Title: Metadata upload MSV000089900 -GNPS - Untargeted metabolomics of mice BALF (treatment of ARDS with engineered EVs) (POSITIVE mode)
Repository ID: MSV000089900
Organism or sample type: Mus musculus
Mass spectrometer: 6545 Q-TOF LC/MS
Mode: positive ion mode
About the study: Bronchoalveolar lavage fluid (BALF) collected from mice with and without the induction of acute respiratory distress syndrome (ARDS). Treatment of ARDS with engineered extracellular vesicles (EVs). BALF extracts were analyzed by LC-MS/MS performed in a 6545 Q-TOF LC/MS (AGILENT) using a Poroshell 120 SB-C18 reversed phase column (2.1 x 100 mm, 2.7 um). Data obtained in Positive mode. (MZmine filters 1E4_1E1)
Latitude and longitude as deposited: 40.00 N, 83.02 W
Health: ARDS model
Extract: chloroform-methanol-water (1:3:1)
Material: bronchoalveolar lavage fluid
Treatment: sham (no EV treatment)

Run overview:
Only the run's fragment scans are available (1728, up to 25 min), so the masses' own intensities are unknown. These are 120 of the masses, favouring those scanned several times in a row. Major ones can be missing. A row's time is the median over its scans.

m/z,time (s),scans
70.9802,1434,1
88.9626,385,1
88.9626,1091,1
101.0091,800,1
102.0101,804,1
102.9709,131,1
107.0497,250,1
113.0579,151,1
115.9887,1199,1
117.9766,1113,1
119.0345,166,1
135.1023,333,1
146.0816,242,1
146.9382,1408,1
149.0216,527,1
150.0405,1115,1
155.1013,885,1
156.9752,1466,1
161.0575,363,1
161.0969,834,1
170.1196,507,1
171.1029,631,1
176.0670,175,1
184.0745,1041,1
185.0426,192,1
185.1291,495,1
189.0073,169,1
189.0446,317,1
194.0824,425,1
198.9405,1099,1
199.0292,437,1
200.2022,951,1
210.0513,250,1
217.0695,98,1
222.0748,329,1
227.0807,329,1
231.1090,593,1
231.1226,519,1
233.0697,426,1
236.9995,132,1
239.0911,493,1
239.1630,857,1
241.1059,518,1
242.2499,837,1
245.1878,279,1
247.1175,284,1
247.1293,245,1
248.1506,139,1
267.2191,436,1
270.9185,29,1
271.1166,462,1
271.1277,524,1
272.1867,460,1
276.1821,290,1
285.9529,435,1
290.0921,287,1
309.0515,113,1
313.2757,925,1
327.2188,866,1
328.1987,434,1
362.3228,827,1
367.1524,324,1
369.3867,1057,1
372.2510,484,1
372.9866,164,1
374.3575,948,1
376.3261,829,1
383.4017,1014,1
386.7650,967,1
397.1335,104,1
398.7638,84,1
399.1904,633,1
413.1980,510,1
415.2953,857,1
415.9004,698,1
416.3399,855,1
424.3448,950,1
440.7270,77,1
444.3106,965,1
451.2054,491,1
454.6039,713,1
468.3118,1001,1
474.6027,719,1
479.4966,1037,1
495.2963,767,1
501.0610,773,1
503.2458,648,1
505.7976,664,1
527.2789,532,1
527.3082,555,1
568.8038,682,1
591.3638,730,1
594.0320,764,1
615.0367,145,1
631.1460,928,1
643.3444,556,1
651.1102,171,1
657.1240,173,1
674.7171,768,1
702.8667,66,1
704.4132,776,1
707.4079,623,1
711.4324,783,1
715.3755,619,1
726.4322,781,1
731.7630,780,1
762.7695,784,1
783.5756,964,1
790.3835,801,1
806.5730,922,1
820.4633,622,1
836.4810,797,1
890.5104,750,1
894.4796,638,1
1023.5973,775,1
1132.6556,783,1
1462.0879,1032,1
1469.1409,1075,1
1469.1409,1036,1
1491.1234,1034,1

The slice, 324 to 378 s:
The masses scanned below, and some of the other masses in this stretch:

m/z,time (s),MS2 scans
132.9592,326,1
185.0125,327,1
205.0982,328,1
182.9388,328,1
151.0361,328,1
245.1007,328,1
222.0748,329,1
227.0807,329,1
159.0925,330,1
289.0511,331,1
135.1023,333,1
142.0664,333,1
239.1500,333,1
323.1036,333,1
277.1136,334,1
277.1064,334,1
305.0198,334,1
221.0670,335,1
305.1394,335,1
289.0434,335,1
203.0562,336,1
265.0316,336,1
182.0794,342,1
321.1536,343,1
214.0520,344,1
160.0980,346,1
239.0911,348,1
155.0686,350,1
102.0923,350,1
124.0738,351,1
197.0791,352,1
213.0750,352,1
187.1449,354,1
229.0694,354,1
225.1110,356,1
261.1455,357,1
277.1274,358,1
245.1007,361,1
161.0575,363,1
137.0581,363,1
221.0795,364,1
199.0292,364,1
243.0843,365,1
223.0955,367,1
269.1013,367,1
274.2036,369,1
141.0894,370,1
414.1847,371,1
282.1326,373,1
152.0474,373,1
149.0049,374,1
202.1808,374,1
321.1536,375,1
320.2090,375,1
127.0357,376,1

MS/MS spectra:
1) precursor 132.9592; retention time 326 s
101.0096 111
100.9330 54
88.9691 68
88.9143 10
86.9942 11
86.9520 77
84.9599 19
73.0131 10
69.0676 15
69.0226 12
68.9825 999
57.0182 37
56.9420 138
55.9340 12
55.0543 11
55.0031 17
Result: Likely inorganic or metal-containing ion.

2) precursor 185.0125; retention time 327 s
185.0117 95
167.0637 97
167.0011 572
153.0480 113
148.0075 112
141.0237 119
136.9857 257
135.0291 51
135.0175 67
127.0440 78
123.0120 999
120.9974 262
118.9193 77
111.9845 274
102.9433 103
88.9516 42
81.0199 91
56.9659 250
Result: Formula candidates: C4H9O6S+, score 0.24. Precursor loses H2O to 167.0011.

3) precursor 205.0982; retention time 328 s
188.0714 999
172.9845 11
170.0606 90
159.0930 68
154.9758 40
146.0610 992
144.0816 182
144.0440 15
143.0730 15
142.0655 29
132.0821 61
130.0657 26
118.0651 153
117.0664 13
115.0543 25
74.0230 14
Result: [M+H]+ of Tryptophan (C11H12N2O2); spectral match. NC(Cc1c[nH]c2ccccc12)C(=O)O Ambiguous: O=C(O)CNCc1c[nH]c2ccccc12 fits too.
Peaks:
  188.0714 = C11H10NO2+ (loss of NH3)
  170.0606 = C11H8NO+ (loss of H2O + NH3)
  159.0930 = C10H11N2+ (loss of CH2O2)
  146.0610 = C9H8NO+ (loss of C2H5NO)
  144.0816 = C10H10N+ (loss of CH3NO2)
  142.0655 = C10H8N+ (loss of CH5NO2)
  132.0821 = C9H10N+ (loss of C2H3NO2)
  130.0657 = C9H8N+ (loss of C2H5NO2)
  118.0651 = C8H8N+ (loss of C3H5NO2)
  117.0664 = C4H9N2O2+ (loss of C7H4)
  115.0543 = C9H7+ (loss of C2H6N2O2)
  74.0230 = C2H4NO2+ (loss of C9H9N)

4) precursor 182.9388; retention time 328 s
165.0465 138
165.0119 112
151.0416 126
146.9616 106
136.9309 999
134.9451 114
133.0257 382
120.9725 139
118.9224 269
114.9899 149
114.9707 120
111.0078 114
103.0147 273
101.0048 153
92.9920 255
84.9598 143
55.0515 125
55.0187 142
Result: Tentative composition C5H2ClNaO2P+. This scan alone may not settle the call. Much of the strong signal is not assigned to this ion.

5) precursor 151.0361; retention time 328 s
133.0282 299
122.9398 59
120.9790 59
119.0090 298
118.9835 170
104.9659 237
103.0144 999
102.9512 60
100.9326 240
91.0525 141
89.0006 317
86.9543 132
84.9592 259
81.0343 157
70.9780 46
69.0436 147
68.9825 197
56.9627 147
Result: Precursor loses CH4O to 119.0090.

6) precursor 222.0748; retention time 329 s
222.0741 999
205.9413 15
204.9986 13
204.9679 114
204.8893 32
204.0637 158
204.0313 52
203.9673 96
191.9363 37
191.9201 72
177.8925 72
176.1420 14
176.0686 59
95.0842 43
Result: Precursor loses H2O to 204.0637, CH2O2 to 176.0686.

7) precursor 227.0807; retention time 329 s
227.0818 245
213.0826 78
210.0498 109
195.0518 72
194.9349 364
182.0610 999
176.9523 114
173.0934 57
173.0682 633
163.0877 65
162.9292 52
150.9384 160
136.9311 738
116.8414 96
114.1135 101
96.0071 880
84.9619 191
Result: Elutes with scan 3, and together they fit one molecule, C11H12N2O2, as [M+H]+ there and [M+Na]+ here. That would make the ion C11H12N2NaO2+.

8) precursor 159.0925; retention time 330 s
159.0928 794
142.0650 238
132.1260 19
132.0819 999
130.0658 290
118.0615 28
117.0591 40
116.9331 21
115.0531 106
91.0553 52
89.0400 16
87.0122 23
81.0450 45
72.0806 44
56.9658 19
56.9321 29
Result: Ion C10H11N2+, likely [M+H]+ of C10H10N2; structure open.
Candidates for C10H10N2 [M+H]+, with the chance of each:
  1,2,3,4-tetrahydropyrrolo[2,3-b]indole, c1ccc2c3c([nH]c2c1)NCC3: 0.15
  something else: 0.85
Peaks:
  159.0928 = C10H11N2+ (precursor)
  142.0650 = C10H8N+ (loss of NH3)
  132.0819 = C9H10N+ (loss of HCN)
  130.0658 = C9H8N+ (loss of CH3N)
  91.0553 = C7H7+ (loss of C3H4N2)
  81.0450 = C4H5N2+ (loss of C6H6)

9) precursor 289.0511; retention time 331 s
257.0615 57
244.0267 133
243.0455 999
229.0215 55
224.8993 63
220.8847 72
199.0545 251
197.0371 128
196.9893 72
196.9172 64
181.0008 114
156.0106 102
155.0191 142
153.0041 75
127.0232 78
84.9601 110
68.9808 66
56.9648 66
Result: Tentative composition C10H13N2O6S+. This scan alone may not settle the call.

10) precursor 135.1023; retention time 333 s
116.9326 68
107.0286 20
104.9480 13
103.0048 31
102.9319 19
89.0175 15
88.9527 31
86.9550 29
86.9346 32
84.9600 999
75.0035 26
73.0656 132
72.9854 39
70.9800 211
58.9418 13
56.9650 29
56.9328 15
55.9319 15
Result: Tentative composition C6H15O3+. Much of the strong signal is not assigned to this ion.

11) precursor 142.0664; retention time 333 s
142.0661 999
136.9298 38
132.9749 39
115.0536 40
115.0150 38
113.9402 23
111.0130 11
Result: Comes out with scan 8, and together they fit one molecule, C10H10N2, as [M+H]+ there and [M+H-NH3]+ here. That would make the ion C10H8N+.

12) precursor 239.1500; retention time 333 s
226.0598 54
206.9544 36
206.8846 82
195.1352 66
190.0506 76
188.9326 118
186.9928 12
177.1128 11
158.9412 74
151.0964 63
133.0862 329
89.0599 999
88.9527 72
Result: [M+H]+ of C10H22O6; best candidate, uncertain: pentaethylene glycol, OCCOCCOCCOCCOCCO.
Candidates for C10H22O6 [M+H]+, with the chance of each:
  pentaethylene glycol, OCCOCCOCCOCCOCCO: 0.59
  something else: 0.41
Peaks:
  151.0964 = C6H15O4+ (loss of C4H8O2)
  133.0862 = C6H13O3+ (loss of C4H10O3)
  89.0599 = C4H9O2+ (loss of C6H14O4)

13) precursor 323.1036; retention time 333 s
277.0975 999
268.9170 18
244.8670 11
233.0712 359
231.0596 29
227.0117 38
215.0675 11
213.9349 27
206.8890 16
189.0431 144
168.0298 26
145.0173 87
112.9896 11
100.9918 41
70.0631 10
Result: Likely metal adduct ion.

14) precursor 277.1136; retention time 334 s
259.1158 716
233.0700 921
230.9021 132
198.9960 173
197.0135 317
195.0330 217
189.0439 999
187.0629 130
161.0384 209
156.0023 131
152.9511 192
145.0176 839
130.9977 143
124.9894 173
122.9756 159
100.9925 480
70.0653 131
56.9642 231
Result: Unknown.

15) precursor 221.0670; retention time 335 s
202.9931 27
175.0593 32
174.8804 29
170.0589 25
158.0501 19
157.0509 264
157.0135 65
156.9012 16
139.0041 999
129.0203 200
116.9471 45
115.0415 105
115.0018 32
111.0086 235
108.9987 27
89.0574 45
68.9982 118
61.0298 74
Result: Ion formula C8H13O7+; adduct and structure open. This scan alone may not settle the call. Much of the strong signal is not assigned to this ion.

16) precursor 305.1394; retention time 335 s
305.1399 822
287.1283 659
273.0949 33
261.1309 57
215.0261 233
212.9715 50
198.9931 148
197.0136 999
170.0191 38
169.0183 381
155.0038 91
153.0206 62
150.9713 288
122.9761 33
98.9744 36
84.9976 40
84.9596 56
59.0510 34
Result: Tentative composition C17H21O5+. Much of the strong signal is not assigned to this ion.

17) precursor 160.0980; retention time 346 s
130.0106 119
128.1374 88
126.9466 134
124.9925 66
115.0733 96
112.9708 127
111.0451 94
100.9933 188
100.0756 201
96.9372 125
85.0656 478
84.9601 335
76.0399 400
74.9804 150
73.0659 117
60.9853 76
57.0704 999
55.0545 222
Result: Ion formula C7H14NO3+; adduct and structure open.
Candidates for C7H13NO3 [M+H]+, with the chance of each:
  Gly-C5:0, CCCCC(=O)NCC(=O)O: 0.20
  Isovalerylglycine, CC(C)CC(=O)NCC(=O)O: 0.10
  2-methylbutyrylglycine, CCC(C)C(=O)NCC(=O)O: 0.05
  something else: 0.65
Peaks:
  111.0451 = C6H7O2+
  100.0756 = C5H10NO+ (loss of C2H4O2)
  85.0656 = C5H9O+ (loss of C2H5NO2)
  76.0399 = C2H6NO2+ (loss of C5H8O)
  73.0659 = C4H9O+ (loss of C3H5NO2)
  57.0704 = C4H9+ (loss of C3H5NO3)
  55.0545 = C4H7+ (loss of C3H7NO3)

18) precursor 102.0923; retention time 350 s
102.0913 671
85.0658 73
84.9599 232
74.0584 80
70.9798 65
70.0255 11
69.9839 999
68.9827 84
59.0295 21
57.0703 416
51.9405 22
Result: Ion formula C5H12NO+; adduct and structure open. Much of the strong signal is not assigned to this ion.

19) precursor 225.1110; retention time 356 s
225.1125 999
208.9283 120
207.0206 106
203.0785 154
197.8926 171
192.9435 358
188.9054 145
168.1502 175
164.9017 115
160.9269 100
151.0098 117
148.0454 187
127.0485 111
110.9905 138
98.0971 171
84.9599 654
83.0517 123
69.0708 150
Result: No confident match or formula.

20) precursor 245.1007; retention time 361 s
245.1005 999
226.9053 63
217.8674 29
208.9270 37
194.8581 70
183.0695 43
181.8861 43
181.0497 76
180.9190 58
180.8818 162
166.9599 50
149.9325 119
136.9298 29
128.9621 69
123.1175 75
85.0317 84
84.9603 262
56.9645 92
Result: Not annotated.

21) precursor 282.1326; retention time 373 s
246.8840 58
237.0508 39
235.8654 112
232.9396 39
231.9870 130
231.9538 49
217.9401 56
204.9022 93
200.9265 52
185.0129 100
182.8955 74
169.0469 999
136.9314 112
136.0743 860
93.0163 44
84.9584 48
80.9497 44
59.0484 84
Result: Tentative composition C12H21NNaO5+.
Peaks:
  169.0469 = C6H10NaO4+ (loss of C6H11NO)
  136.0743 = C6H11NNaO+ (loss of C6H10O4)
  59.0484 = C3H7O+

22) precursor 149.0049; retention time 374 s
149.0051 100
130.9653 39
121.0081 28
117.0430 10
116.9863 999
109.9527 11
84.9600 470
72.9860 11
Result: Likely inorganic or metal-containing ion.

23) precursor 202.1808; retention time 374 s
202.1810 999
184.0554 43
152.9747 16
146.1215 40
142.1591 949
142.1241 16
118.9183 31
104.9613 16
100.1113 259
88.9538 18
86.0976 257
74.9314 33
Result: Ion C11H24NO2+, likely [M+H]+ of C11H23NO2; structure open. This scan alone may not settle the call.
Peaks:
  202.1810 = C11H24NO2+ (precursor)
  142.1591 = C9H20N+ (loss of C2H4O2)
  86.0976 = C5H12N+ (loss of C6H12O2)

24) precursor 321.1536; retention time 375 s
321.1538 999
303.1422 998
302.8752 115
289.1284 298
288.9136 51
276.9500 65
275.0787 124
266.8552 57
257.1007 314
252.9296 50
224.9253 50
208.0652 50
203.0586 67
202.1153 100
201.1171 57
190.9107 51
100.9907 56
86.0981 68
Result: Tentative composition C12H26NaO8+.
Peaks:
  321.1538 = C12H26NaO8+ (precursor)
  303.1422 = C12H24NaO7+ (loss of H2O)

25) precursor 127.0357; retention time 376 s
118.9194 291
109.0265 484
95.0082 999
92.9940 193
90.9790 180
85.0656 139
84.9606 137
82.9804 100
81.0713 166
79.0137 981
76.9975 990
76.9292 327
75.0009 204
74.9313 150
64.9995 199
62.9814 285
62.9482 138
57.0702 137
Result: Probably not a sample metabolite as such: magnesium adduct ion, MgC3H7N2O2+.

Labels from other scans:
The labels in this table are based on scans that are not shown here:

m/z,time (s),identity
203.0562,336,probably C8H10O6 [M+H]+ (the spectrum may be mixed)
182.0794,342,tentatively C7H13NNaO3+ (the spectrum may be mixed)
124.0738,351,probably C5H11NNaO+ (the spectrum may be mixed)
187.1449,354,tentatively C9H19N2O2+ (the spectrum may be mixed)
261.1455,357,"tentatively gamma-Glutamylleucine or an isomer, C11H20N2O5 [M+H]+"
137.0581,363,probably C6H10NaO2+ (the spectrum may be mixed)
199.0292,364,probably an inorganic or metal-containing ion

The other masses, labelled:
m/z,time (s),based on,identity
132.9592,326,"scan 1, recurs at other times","probably an inorganic or metal-containing ion (perhaps background, or a peak's tail)"
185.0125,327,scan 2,unknown
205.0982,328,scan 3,"putatively Tryptophan or an isomer, C11H12N2O2 [M+H]+"
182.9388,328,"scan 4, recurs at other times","tentatively C5H2ClNaO2P+ (the spectrum may be mixed) (perhaps background, or a peak's tail)"
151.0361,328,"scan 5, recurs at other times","unknown (perhaps background, or a peak's tail)"
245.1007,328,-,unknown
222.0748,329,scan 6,unknown
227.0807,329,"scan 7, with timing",probably [M+Na]+ of the molecule that gives 205.0982 (putatively Tryptophan or an isomer)
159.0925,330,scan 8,probably C10H10N2 [M+H]+
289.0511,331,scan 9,tentatively C10H13N2O6S+
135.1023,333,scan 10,tentatively C6H15O3+ (the spectrum may be mixed)
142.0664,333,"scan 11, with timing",probably [M+H-NH3]+ of the molecule that gives 159.0925 (C10H10N2)
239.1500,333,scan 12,"tentatively pentaethylene glycol, C10H22O6 [M+H]+, usually a lab contaminant"
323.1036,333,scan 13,probably a metal adduct ion
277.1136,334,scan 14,unknown
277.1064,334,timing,"probably [M+K]+ of the molecule that gives 239.1500 (tentatively pentaethylene glycol), usually a lab contaminant"
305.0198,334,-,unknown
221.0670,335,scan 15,probably C8H13O7+ (the spectrum may be mixed)
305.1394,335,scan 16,tentatively C17H21O5+ (the spectrum may be mixed)
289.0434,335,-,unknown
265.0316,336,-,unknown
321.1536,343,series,"probably a PEG-type polymer or detergent, one of a series with steps of C2H4O"
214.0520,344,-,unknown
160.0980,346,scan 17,C7H14NO3+
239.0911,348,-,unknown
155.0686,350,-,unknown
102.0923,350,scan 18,probably C5H12NO+ (the spectrum may be mixed)
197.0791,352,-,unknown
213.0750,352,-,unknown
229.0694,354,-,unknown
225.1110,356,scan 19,unknown
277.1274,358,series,"probably a PEG-type polymer or detergent, one of a series with steps of C2H4O"
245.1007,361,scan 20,unknown
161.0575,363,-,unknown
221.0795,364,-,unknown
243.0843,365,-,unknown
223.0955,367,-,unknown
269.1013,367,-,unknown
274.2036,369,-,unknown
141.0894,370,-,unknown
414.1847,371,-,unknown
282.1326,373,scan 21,tentatively C12H21NNaO5+
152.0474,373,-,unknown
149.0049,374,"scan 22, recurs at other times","probably an inorganic or metal-containing ion (perhaps background, or a peak's tail)"
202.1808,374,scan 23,probably C11H23NO2 [M+H]+
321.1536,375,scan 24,"tentatively C12H26NaO8+, in a PEG-type series, so probably a contaminant"
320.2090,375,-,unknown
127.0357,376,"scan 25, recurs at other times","probably a magnesium adduct ion (perhaps background, or a peak's tail)"

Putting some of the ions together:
- At 328 s, 2 masses probably come from one molecule, putatively Tryptophan or an isomer (C11H12N2O2): 205.0982 [M+H]+ and 227.0807 [M+Na]+.
- At 330 s, 2 masses probably come from one molecule, C10H10N2: 159.0925 [M+H]+ and 142.0664 [M+H-NH3]+.
- At 333 s, 2 masses probably come from one molecule, tentatively pentaethylene glycol (C10H22O6), usually a lab contaminant: 239.1500 [M+H]+ and 277.1064 [M+K]+.